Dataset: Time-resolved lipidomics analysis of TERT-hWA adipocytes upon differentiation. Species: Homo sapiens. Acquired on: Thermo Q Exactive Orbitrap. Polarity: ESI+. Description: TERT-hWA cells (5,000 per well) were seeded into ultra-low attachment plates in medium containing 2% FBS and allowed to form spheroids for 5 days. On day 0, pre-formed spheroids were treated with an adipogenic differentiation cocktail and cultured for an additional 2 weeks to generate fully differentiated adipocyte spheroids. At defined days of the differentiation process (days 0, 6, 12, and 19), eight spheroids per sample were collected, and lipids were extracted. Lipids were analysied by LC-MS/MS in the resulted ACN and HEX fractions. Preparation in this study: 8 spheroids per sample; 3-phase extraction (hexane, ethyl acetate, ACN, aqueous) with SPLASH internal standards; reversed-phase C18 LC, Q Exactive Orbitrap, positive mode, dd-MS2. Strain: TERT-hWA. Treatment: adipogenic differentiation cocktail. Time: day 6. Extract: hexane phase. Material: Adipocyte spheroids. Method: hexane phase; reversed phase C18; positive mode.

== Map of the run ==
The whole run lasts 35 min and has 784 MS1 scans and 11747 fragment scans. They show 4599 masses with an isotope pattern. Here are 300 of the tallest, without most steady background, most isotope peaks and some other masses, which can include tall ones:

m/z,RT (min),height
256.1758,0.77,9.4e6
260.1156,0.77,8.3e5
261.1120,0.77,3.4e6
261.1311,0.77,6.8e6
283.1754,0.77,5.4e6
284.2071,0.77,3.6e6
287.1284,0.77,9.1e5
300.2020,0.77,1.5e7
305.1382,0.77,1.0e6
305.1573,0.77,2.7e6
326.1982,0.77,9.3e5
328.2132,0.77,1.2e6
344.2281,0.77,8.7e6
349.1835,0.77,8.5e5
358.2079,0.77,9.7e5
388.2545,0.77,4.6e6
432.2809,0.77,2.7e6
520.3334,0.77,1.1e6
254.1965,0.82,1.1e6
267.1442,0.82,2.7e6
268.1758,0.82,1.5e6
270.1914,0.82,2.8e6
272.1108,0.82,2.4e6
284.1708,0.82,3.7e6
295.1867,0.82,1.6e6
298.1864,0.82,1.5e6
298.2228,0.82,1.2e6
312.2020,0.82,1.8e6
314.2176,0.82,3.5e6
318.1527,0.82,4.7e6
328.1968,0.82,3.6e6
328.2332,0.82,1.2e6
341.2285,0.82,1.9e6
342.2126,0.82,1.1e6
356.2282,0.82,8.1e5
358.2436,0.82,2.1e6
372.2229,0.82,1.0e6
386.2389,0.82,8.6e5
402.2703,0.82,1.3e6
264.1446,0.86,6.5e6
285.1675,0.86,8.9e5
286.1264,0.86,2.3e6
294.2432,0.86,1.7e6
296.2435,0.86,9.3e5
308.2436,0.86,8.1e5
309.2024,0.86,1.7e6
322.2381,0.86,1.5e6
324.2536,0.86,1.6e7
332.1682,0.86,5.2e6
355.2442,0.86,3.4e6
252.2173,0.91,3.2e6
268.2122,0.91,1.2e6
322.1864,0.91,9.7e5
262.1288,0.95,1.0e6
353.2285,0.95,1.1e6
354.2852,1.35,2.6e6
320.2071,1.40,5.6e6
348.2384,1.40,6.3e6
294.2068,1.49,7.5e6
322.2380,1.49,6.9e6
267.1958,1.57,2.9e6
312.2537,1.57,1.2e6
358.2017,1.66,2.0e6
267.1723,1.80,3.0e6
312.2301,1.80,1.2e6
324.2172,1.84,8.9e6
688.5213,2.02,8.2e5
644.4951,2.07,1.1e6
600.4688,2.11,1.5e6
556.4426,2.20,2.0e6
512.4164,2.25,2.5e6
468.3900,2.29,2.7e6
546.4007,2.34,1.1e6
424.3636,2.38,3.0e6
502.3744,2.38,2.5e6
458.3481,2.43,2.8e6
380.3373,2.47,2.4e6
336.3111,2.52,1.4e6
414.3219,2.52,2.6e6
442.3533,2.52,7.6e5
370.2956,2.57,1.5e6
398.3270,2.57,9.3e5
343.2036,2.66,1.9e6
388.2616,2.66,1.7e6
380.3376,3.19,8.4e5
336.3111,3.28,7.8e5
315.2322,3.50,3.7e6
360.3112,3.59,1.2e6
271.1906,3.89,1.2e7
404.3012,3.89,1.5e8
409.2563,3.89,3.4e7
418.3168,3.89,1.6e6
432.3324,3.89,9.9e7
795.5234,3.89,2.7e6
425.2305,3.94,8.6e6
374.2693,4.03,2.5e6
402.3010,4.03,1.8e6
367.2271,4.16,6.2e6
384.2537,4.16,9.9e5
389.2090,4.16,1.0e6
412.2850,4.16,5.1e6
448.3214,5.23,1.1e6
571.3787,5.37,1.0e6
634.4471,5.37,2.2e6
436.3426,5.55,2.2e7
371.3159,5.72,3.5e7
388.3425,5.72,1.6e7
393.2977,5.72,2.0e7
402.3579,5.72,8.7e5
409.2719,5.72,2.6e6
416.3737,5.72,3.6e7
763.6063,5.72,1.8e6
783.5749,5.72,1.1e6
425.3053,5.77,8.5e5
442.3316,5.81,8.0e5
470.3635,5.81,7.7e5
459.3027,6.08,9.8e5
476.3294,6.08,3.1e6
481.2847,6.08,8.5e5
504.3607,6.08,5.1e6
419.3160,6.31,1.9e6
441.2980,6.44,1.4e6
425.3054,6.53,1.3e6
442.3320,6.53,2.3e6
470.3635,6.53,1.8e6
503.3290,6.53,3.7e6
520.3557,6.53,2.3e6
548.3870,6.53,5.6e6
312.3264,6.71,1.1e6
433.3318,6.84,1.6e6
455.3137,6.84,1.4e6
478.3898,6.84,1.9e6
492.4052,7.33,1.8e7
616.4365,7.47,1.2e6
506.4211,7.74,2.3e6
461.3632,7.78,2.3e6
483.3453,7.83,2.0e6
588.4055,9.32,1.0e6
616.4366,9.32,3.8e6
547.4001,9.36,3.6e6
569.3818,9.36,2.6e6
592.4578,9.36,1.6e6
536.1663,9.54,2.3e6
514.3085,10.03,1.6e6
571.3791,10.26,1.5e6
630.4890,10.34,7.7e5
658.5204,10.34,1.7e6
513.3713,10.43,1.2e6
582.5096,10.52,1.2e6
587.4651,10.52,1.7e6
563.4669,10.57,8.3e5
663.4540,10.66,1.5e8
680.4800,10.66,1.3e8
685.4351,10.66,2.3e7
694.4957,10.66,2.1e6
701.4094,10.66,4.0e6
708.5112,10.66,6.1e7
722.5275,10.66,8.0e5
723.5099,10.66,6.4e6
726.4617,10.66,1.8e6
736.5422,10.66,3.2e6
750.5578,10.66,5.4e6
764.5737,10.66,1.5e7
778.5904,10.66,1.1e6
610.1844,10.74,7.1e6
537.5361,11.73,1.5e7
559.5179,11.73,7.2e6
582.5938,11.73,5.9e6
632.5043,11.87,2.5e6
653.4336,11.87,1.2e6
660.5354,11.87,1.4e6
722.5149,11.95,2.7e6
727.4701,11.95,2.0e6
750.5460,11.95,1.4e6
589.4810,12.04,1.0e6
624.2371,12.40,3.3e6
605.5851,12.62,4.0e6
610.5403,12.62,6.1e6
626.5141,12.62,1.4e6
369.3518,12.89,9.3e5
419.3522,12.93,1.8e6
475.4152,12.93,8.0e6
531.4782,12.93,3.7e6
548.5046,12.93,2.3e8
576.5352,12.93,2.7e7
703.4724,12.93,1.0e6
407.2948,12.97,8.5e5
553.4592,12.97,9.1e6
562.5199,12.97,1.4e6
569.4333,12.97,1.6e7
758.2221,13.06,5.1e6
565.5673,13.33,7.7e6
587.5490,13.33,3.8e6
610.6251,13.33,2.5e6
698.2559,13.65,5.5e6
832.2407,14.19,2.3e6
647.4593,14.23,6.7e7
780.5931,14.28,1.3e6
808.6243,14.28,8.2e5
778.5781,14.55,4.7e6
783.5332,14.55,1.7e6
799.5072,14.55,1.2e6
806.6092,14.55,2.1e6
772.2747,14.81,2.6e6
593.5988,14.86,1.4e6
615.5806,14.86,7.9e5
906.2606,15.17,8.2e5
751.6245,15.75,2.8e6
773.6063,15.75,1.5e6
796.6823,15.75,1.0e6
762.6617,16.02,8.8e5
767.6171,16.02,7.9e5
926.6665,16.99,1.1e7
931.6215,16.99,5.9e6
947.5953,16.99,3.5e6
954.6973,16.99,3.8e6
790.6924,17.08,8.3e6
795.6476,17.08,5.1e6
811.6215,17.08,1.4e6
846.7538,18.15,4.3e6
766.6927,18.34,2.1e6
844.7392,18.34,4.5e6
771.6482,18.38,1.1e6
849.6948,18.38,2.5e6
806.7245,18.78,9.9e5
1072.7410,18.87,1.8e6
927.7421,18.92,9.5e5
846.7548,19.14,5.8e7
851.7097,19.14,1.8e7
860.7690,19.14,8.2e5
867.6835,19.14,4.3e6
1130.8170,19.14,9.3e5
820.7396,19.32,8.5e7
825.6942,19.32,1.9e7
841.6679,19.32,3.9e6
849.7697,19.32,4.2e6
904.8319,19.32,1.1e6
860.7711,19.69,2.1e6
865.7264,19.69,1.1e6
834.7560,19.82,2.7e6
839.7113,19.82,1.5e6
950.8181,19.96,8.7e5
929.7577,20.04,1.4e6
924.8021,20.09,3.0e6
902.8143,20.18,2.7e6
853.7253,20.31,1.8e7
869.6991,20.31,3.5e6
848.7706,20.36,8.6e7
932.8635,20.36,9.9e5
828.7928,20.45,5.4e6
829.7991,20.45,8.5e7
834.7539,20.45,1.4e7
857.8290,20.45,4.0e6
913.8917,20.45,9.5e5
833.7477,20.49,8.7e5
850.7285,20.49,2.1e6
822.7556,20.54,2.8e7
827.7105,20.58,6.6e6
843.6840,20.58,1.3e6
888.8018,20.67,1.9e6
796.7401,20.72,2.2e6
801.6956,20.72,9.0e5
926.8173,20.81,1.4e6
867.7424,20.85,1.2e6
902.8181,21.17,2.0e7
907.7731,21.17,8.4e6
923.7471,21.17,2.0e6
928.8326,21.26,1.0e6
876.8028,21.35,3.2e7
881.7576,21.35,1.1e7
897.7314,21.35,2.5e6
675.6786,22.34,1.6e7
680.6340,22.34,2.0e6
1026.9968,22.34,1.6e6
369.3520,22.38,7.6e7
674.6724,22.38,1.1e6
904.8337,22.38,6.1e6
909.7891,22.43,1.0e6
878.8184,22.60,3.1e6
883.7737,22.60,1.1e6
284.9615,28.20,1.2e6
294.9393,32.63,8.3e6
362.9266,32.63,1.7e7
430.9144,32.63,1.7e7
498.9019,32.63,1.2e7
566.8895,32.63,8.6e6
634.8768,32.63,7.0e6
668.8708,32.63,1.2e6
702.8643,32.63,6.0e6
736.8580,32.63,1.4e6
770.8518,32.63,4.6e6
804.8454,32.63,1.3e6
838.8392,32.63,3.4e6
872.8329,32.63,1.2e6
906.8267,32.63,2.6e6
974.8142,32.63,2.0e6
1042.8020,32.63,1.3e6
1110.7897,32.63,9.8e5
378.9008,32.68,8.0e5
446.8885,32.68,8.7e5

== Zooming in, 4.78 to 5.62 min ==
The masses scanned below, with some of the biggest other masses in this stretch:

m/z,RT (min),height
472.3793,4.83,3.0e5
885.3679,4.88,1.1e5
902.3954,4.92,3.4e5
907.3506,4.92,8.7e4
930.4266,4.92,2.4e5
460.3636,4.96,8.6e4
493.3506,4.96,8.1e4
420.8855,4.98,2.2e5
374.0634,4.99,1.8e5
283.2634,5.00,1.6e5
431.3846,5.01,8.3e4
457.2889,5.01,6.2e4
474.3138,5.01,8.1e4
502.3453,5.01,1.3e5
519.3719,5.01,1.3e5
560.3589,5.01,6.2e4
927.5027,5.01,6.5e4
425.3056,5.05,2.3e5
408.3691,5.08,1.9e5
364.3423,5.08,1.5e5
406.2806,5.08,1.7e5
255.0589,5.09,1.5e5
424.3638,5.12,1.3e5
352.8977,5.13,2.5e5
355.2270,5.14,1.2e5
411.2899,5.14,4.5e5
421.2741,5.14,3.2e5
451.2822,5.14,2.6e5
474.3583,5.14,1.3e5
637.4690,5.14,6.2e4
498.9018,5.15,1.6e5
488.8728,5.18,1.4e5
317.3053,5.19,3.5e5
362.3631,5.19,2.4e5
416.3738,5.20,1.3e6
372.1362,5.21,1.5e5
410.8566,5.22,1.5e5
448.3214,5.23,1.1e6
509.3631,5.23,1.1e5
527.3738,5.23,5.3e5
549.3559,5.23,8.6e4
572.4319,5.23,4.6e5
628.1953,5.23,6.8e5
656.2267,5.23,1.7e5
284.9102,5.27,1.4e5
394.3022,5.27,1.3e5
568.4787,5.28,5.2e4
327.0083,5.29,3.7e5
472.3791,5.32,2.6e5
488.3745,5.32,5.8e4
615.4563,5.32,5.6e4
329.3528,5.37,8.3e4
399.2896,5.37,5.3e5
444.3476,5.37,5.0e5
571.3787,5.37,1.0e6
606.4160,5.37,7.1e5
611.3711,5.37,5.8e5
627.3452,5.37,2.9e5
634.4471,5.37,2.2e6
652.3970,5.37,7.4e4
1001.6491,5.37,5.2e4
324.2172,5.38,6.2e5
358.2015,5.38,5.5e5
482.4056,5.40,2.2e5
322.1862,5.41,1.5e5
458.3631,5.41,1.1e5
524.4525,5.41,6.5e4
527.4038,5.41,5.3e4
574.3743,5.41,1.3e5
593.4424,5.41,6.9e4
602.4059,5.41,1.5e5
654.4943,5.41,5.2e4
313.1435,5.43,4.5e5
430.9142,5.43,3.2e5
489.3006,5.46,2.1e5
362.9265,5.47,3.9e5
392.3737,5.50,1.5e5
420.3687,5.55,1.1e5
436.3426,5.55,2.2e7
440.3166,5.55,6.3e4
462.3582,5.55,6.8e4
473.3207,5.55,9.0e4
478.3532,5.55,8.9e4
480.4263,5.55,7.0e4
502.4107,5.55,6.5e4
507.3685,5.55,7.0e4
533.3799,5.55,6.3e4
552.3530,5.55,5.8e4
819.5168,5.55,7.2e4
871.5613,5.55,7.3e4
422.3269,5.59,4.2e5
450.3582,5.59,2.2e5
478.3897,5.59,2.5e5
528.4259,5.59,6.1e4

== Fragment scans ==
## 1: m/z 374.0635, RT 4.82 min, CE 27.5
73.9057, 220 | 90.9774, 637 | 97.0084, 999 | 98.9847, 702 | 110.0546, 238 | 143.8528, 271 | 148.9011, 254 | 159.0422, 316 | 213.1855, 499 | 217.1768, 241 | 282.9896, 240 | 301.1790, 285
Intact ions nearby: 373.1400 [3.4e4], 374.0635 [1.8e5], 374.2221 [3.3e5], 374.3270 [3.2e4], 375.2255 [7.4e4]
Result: Likely inorganic or metal-containing ion. A better scan would help confirm this. Estimated probability 0.78. The spectrum may be mixed.

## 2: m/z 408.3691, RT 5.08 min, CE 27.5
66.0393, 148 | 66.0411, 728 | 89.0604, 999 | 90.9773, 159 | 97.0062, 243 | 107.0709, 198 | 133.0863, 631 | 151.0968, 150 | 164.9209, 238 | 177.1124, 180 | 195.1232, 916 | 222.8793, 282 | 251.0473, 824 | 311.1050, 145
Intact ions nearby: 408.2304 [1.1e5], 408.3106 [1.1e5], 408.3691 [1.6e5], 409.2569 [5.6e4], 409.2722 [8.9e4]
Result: Tentative composition C22H50NO5+. The spectrum may be mixed.

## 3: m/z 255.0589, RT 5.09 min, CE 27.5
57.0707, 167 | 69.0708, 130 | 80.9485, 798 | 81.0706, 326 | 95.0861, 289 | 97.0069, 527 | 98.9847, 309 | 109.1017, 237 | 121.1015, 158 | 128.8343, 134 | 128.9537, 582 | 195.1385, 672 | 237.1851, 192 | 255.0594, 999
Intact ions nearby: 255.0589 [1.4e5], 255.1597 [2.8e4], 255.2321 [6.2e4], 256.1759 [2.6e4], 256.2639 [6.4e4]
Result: Not annotated.

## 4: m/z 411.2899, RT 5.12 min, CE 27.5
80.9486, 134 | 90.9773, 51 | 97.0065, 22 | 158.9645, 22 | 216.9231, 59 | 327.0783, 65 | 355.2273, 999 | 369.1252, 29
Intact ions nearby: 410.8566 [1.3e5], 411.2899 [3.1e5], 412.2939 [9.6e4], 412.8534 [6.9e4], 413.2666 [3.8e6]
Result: Candidate ion formulas, none certain: C27H39O3+, score 0.52. Precursor loses C4H8 to 355.2273.

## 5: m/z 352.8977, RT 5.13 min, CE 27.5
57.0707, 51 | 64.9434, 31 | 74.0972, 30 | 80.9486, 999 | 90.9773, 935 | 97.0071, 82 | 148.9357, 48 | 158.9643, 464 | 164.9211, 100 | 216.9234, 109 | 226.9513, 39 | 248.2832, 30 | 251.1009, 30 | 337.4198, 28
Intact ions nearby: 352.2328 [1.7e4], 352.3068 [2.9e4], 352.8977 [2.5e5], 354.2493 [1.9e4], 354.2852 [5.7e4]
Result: Likely inorganic or metal-containing ion. Estimated probability 0.80.

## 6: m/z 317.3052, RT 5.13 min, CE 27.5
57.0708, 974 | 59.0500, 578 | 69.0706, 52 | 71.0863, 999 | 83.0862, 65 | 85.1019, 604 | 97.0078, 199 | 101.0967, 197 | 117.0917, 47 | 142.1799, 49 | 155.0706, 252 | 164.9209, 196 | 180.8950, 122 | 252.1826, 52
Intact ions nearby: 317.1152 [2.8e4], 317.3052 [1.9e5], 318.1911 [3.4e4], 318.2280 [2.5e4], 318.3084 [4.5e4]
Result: C19H41O3+; most likely C19H40O3 as [M+H]+. No structure assigned. Estimated probability 0.98. Likely class: Organooxygen compounds.
Annotated peaks: 57.0708 C4H9+; 59.0500 C3H7O+; 69.0706 C5H9+; 71.0863 C5H11+; 83.0862 C6H11+; 85.1019 C6H13+; 101.0967 C6H13O+; 117.0917 C6H13O2+

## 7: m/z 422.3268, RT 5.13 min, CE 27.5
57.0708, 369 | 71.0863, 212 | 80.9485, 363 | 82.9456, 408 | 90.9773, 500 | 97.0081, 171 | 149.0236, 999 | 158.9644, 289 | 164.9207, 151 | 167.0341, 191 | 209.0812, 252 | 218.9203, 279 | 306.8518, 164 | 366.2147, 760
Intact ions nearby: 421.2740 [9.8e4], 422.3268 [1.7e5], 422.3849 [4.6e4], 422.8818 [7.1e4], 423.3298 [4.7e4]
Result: C25H44NO4+; most likely C25H40O4 as [M+NH4]+. No structure assigned.

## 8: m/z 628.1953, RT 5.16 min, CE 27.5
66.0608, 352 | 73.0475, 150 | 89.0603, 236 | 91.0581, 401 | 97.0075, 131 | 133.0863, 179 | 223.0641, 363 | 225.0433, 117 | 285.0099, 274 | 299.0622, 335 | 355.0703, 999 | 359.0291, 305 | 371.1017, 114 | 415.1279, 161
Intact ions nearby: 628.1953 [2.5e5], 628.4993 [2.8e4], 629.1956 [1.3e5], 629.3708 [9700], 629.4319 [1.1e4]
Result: Likely siloxane background ion. Estimated probability 0.95.

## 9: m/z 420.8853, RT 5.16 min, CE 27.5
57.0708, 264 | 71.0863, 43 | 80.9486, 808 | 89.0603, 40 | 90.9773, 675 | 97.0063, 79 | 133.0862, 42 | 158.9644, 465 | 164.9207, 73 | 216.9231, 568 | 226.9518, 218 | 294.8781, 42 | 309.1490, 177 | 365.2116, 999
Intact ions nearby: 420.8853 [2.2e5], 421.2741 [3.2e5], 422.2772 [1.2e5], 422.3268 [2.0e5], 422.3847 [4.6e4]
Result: Likely inorganic or metal-containing ion. Estimated probability 0.80. The spectrum may be mixed.

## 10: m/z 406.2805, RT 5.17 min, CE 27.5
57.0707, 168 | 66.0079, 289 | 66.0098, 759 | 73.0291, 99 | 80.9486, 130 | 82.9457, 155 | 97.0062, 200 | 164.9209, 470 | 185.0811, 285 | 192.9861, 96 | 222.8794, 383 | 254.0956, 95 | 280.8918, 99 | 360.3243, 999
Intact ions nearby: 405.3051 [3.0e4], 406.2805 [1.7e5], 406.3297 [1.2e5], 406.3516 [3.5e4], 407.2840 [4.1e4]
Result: Small ions: 73.0291 C3H5O2+. The spectrum may be mixed.

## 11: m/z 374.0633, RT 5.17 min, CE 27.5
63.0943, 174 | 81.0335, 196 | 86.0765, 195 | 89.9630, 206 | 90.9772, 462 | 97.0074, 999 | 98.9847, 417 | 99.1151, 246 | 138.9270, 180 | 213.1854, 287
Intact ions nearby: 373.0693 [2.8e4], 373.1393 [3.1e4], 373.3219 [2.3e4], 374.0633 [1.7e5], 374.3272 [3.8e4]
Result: Likely inorganic or metal-containing ion. A better scan would help confirm this. Estimated probability 0.78.

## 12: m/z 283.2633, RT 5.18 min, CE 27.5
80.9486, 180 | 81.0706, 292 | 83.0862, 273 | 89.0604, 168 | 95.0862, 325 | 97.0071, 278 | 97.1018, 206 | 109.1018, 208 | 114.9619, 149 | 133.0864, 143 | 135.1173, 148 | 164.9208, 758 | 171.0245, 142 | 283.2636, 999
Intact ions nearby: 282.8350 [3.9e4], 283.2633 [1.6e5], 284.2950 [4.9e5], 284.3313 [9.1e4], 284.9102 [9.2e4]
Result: C18H35O2+; most likely C18H34O2 as [M+H]+. No structure assigned. Estimated probability 0.91.
Annotated peaks: 81.0706 C6H9+; 83.0862 C6H11+; 95.0862 C7H11+; 97.1018 C7H13+; 109.1018 C8H13+; 135.1173 C10H15+; 283.2636 C18H35O2+ precursor

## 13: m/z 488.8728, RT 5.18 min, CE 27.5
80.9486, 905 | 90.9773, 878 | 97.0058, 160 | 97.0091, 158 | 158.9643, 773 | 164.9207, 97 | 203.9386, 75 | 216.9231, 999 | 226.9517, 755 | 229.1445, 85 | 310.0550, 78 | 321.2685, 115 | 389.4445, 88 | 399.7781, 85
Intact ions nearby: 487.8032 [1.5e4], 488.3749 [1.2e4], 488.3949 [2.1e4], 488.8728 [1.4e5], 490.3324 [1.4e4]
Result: Likely inorganic or metal-containing ion. Estimated probability 0.80.

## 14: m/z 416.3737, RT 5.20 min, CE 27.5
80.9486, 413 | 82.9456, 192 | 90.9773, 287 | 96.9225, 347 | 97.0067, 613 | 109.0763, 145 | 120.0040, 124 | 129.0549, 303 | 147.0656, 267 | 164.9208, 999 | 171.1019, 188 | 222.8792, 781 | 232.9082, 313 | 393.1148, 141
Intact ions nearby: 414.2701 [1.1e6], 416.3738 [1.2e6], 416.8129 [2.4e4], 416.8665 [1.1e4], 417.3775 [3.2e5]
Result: Tentative composition C24H50NO4+. A better scan would help confirm this. Much of the strong signal is not assigned to this ion.

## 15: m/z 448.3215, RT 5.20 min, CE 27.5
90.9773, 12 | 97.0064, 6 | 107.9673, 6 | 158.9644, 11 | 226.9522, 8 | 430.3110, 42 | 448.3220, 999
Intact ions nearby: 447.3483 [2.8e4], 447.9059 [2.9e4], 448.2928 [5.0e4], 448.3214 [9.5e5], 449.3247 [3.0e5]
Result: Candidate ion formulas, none certain: C30H42NO2+, score 0.81. The first would be C30H41NO2 as [M+H]+. Precursor loses H2O to 430.3110.

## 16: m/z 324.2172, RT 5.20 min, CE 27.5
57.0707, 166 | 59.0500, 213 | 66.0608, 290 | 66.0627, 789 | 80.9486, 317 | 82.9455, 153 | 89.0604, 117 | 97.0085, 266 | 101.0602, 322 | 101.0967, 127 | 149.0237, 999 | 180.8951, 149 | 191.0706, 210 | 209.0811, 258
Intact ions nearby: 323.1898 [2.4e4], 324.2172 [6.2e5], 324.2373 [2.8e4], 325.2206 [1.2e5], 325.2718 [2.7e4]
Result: Ion formula C18H30NO4+; adduct and structure open. A better scan would help confirm this.

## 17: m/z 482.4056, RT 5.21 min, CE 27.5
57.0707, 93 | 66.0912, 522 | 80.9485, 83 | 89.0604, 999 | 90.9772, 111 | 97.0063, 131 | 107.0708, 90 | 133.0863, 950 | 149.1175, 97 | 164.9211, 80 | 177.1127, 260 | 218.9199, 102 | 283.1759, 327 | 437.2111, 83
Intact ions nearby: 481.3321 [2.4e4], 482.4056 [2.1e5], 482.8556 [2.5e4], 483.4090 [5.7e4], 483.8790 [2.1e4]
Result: C25H56NO7+; most likely C25H52O7 as [M+NH4]+. No structure assigned. Estimated probability 0.87. Likely class: Organooxygen compounds.
Candidates for C25H52O7 [M+NH4]+, with the chance of each: CCCCCCCCCCCCCOCCOCCOCCOCCOCCOCCO: 0.27; CCCCCCCCCCCC(C)OCCOCCOCCOCCOCCOCCO (in silico): 0.08; none of these: 0.65
Annotated peaks: 57.0707 C4H9+; 107.0708 C4H11O3+; 149.1175 C7H17O3+; 283.1759 C12H27O7+

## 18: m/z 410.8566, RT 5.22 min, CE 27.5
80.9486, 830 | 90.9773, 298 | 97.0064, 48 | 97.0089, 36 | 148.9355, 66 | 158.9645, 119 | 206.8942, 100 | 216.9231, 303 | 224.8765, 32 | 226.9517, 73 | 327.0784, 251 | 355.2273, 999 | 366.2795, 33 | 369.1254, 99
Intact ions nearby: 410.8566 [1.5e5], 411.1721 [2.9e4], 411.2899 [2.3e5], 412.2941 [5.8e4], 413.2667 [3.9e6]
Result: Probably not a sample metabolite as such: salt cluster ion, C4H4O8Cl2Na7+. Estimated probability 0.69. The spectrum may be mixed.

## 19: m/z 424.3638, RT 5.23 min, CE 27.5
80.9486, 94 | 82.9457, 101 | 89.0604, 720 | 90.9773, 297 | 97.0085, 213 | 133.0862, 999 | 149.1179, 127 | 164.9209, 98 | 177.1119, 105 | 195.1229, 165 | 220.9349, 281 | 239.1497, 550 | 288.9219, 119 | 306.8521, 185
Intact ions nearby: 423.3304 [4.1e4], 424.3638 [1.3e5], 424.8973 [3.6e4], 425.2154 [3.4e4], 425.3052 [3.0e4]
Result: Tentatively Laureth-5, CCCCCCCCCCCCOCCOCCOCCOCCOCCO or a related isomer (C22H46O6, [M+NH4]+). Estimated probability 0.58. Likely class: Organooxygen compounds.
Annotated peaks: 149.1179 C7H17O3+; 195.1229 C8H19O5+; 239.1497 C10H23O6+

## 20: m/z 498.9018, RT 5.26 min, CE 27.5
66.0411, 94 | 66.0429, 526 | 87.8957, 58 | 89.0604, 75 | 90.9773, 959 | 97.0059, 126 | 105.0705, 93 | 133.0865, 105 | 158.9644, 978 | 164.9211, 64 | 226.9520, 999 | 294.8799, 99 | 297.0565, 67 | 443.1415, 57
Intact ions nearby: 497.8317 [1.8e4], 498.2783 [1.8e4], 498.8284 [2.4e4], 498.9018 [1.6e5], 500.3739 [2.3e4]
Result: Likely salt cluster ion. Estimated probability 0.96.

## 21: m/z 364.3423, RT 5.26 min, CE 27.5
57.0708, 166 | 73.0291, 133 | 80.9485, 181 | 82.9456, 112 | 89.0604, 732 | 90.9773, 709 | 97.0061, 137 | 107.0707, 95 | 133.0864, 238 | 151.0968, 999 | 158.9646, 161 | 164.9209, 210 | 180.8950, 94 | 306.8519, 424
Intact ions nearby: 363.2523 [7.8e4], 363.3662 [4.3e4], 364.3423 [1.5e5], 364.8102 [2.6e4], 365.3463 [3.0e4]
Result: Tentatively 2-[2-(2-tetradecoxyethoxy)ethoxy]ethanol, CCCCCCCCCCCCCCOCCOCCOCCO or a related isomer (C20H42O4, [M+NH4]+). Estimated probability 0.59.
Annotated peaks: 57.0708 C4H9+; 73.0291 C3H5O2+; 107.0707 C4H11O3+; 151.0968 C6H15O4+

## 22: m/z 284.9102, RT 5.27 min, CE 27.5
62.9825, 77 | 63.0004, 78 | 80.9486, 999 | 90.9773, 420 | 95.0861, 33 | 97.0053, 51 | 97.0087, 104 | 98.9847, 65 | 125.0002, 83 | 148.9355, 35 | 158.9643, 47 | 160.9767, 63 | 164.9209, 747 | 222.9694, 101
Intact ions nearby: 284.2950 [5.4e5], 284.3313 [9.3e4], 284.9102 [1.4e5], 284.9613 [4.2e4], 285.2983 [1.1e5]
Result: Likely inorganic or metal-containing ion. Estimated probability 0.80. The spectrum may be mixed.

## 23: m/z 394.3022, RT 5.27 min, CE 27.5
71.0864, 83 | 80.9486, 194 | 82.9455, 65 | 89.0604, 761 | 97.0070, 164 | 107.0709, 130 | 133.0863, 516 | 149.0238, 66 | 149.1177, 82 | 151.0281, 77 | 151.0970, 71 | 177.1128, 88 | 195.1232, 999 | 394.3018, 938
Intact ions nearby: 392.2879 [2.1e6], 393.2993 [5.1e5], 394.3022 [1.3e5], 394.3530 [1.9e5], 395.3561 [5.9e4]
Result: Small ions: 151.0970 C6H15O4+, 149.1177 C7H17O3+, 133.0863 C6H13O3+, 107.0709 C4H11O3+, 89.0604 C4H9O2+, 71.0864 C5H11+. Often a marker: 133.0863 (polyethylene glycol unit), 89.0604 (polyethylene glycol unit); isomers are possible. The spectrum may be mixed.

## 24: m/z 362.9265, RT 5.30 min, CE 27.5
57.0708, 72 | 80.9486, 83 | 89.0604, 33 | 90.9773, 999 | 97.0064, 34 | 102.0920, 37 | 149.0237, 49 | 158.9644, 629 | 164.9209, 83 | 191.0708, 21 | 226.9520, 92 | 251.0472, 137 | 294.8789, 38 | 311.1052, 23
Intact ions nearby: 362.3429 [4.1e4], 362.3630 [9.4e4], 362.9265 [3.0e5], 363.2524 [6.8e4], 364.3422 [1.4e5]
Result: Likely salt cluster ion. Estimated probability 0.94.

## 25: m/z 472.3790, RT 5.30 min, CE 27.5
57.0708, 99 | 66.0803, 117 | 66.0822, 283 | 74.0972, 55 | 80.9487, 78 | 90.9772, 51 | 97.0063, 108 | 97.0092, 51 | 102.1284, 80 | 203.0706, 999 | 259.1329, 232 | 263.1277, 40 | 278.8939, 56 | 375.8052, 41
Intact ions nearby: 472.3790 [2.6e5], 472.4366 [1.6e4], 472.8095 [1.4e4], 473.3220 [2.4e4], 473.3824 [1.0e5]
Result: Tentative composition C30H50NO3+. Estimated probability 0.51.
Annotated peaks: 57.0708 C4H9+; 74.0972 C4H12N+; 102.1284 C6H16N+; 203.0706 C12H11O3+

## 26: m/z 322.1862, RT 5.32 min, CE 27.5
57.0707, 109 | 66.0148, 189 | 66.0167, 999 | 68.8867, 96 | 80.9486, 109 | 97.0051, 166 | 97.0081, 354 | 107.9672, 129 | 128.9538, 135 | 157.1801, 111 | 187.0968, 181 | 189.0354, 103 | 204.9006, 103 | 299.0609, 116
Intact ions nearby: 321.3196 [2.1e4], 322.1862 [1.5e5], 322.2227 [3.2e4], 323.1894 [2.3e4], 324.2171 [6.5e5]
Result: Small ions: 57.0707 C4H9+.

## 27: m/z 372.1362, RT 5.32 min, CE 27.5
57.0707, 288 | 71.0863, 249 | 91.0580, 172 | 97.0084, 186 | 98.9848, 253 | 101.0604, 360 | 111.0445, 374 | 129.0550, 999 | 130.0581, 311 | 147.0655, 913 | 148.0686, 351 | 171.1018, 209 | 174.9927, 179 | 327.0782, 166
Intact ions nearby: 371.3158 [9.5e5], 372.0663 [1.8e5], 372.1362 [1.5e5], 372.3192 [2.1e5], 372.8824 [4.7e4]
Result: Small ions: 129.0550 C6H9O3+, 111.0445 C6H7O2+, 101.0604 C5H9O2+, 71.0863 C5H11+. The spectrum may be mixed.

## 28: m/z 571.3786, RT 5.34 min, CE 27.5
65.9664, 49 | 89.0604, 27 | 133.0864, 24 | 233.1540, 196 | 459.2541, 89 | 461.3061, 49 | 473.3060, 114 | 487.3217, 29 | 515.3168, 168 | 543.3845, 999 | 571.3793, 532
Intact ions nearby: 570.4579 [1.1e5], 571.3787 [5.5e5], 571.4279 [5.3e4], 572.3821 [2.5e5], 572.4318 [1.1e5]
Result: Candidate ion formulas, none certain: C38H51O4+, score 0.86. The first would be C38H50O4 as [M+H]+. If C38H51O4+: fragments: 543.3845 C37H51O3+, 515.3168 C34H43O4+, 473.3060 C32H41O3+, 461.3061 C31H41O3+, 459.2541 C30H35O4+, 233.1540 C15H21O2+. Precursor loses CO to 543.3845, C4H8 to 515.3168.

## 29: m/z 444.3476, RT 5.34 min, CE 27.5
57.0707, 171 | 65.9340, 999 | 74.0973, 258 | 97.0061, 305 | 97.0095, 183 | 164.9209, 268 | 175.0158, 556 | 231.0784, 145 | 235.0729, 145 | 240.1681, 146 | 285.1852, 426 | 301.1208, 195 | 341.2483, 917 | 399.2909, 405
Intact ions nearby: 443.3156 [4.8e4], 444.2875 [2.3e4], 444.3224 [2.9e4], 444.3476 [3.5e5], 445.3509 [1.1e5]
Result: Precursor loses C2H7N to 399.2909. Small ions: 74.0973 C4H12N+, 57.0707 C4H9+.

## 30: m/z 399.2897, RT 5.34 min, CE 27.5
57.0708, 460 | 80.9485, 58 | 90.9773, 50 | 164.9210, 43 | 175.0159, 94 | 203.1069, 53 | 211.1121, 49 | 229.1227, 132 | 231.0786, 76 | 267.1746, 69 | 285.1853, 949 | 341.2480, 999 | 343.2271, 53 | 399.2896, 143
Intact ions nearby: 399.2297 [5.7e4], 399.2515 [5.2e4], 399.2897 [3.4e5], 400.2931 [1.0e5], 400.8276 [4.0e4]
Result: Tentative composition C26H39O3+. Estimated probability 0.84.
Annotated peaks: 57.0708 C4H9+; 203.1069 C13H15O2+; 211.1121 C15H15O+; 229.1227 C15H17O2+; 267.1746 C19H23O+; 285.1853 C19H25O2+; 341.2480 C23H33O2+ (C3H6O lost); 399.2896 C26H39O3+ precursor

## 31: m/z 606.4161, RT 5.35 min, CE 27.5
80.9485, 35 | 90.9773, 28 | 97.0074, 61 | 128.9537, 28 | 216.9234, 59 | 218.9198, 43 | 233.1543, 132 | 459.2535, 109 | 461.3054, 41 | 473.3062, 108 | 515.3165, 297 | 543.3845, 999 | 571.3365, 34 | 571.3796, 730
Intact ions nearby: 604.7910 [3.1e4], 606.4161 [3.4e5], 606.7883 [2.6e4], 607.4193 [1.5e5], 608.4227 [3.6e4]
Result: Tentative composition C38H56NO5+. Estimated probability 0.69.
Annotated peaks: 233.1543 C15H21O2+; 473.3062 C32H41O3+; 543.3845 C37H51O3+ (CH5NO2 lost); 571.3796 C38H51O4+ (H2O + NH3 lost)

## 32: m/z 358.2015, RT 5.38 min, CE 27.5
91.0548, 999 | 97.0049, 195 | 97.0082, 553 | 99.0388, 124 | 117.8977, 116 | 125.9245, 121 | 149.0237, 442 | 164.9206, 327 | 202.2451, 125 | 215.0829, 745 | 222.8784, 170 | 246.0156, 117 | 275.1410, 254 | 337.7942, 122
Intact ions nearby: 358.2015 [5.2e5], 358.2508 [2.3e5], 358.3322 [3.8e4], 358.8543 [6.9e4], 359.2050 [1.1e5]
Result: Tentative composition C21H28NO4+. A better scan would help confirm this. Much of the strong signal is not assigned to this ion.

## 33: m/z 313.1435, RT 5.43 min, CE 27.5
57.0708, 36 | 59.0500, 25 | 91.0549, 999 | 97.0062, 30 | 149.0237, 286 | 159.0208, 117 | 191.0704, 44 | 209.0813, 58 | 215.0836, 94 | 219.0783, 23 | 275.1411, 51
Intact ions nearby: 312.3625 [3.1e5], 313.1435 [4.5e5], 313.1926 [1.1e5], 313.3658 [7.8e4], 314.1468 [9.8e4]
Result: [M+H]+ of C19H20O4; probably Benzyl butyl phthalate, CCCCOC(=O)c1ccccc1C(=O)OCc1ccccc1 or a near isomer. Estimated probability 0.83. Likely class: Benzene and substituted derivatives.
Annotated peaks: 91.0549 C7H7+; 149.0237 C8H5O3+; 191.0704 C11H11O3+; 209.0813 C11H13O4+

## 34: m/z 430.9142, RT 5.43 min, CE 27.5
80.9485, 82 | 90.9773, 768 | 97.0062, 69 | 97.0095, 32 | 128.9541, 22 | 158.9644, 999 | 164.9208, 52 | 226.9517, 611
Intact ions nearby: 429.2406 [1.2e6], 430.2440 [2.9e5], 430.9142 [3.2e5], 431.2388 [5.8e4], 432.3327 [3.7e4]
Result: Likely salt cluster ion. Estimated probability 0.84.

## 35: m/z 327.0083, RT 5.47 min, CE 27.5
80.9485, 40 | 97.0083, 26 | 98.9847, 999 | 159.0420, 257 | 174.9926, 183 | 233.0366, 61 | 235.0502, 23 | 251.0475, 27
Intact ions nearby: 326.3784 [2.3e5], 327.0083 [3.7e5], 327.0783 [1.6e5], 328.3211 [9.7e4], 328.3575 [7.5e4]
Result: Tentative composition C9H19Cl3O4P+.

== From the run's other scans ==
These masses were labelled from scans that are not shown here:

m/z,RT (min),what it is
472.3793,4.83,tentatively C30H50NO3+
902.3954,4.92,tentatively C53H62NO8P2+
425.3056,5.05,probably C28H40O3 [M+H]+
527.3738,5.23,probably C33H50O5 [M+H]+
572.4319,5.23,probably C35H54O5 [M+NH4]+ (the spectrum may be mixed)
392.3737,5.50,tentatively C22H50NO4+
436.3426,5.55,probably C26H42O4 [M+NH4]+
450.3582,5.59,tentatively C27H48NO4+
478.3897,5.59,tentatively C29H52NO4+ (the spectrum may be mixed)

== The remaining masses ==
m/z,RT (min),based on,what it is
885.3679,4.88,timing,probably [M+H]+ of the molecule that gives 902.3954 (tentatively C53H58O8P2)
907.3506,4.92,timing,probably [M+Na]+ of the molecule that gives 902.3954 (tentatively C53H58O8P2)
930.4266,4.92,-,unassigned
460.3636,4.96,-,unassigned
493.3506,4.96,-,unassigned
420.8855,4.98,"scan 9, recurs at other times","probably an inorganic or metal-containing ion (perhaps background, or a peak's tail)"
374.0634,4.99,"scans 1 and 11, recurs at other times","probably an inorganic or metal-containing ion (perhaps background, or a peak's tail)"
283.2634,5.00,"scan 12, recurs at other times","probably C18H34O2 [M+H]+ (perhaps background, or a peak's tail)"
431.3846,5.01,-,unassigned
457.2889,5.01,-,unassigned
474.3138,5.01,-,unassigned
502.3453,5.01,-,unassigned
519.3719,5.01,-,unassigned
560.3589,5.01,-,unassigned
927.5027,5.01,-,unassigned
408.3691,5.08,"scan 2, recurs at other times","tentatively C22H50NO5+ (the spectrum may be mixed) (perhaps background, or a peak's tail)"
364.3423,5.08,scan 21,"tentatively 2-[2-(2-tetradecoxyethoxy)ethoxy]ethanol or an isomer, C20H42O4 [M+NH4]+, usually a lab contaminant"
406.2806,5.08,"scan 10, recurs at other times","unassigned (perhaps background, or a peak's tail)"
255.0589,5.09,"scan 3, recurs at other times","unassigned (perhaps background, or a peak's tail)"
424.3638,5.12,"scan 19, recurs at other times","tentatively Laureth-5 or an isomer, C22H46O6 [M+NH4]+, usually a lab contaminant (perhaps background, or a peak's tail)"
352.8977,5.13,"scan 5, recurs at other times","probably an inorganic or metal-containing ion (perhaps background, or a peak's tail)"
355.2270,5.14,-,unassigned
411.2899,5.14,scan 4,unassigned
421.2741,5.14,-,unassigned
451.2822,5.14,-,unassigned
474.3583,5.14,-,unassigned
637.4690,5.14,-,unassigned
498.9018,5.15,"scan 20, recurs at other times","probably a salt cluster ion (perhaps background, or a peak's tail)"
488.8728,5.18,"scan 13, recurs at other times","probably an inorganic or metal-containing ion (perhaps background, or a peak's tail)"
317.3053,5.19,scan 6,probably C19H40O3 [M+H]+
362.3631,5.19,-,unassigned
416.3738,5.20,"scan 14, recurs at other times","tentatively C24H50NO4+ (the spectrum may be mixed) (perhaps background, or a peak's tail)"
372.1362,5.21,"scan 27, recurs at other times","unassigned (perhaps background, or a peak's tail)"
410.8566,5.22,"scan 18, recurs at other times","probably a salt cluster ion (perhaps background, or a peak's tail)"
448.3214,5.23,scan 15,unassigned
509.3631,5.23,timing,probably [M+H-H2O]+ of the molecule that gives 527.3738 (C33H50O5)
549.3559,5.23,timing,probably [M+Na]+ of the molecule that gives 527.3738 (C33H50O5)
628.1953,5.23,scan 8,probably a siloxane background ion
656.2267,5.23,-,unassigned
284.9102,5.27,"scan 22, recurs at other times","probably an inorganic or metal-containing ion (perhaps background, or a peak's tail)"
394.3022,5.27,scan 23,unassigned
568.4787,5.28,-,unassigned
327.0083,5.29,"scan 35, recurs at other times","tentatively C9H19Cl3O4P+ (perhaps background, or a peak's tail)"
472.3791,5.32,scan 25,tentatively C30H50NO3+
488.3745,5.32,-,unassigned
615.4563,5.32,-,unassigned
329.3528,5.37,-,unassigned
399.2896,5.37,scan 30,tentatively C26H39O3+
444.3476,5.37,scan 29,unassigned
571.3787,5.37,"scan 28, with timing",probably [M+H-H2O]+ of the molecule that gives 606.4160 (tentatively C38H52O5)
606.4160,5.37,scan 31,"tentatively C38H56NO5+, which with 611.3711, 627.3452 and 571.3787 fits [M+NH4]+ of C38H52O5"
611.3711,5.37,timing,probably [M+Na]+ of the molecule that gives 606.4160 (tentatively C38H52O5)
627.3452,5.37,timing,probably [M+K]+ of the molecule that gives 606.4160 (tentatively C38H52O5)
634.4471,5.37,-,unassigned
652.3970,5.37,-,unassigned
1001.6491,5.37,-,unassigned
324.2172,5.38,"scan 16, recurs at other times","probably C18H30NO4+ (perhaps background, or a peak's tail)"
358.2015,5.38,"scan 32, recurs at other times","tentatively C21H28NO4+ (the spectrum may be mixed) (perhaps background, or a peak's tail)"
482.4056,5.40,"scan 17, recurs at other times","probably C25H52O7 [M+NH4]+ (perhaps background, or a peak's tail)"
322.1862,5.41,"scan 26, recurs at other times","unassigned (perhaps background, or a peak's tail)"
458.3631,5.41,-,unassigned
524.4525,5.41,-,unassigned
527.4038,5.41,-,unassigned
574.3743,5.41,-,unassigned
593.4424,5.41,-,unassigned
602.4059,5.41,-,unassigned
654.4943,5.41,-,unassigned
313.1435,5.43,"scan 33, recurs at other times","likely Benzyl butyl phthalate or an isomer, C19H20O4 [M+H]+, usually a lab contaminant (perhaps background, or a peak's tail)"
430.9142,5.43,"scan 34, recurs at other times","probably a salt cluster ion (perhaps background, or a peak's tail)"
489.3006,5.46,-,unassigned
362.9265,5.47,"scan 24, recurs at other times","probably a salt cluster ion (perhaps background, or a peak's tail)"
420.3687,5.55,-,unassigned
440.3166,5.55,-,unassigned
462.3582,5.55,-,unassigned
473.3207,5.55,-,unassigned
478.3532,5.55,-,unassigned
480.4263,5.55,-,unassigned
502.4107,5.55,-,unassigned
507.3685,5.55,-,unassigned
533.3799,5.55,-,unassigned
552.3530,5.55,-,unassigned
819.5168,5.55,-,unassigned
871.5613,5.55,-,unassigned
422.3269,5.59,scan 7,probably C25H40O4 [M+NH4]+
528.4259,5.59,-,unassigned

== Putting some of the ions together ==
- At 4.92 min, 3 masses probably come from one molecule, C53H58O8P2: 902.3954 [M+NH4]+, 885.3679 [M+H]+ and 907.3506 [M+Na]+.
- At 5.23 min, 3 masses probably come from one molecule, C33H50O5: 527.3738 [M+H]+, 549.3559 [M+Na]+ and 509.3631 [M+H-H2O]+.
- At 5.37 min, 4 masses probably come from one molecule, C38H52O5: 606.4160 [M+NH4]+, 611.3711 [M+Na]+, 627.3452 [M+K]+ and 571.3787 [M+H-H2O]+.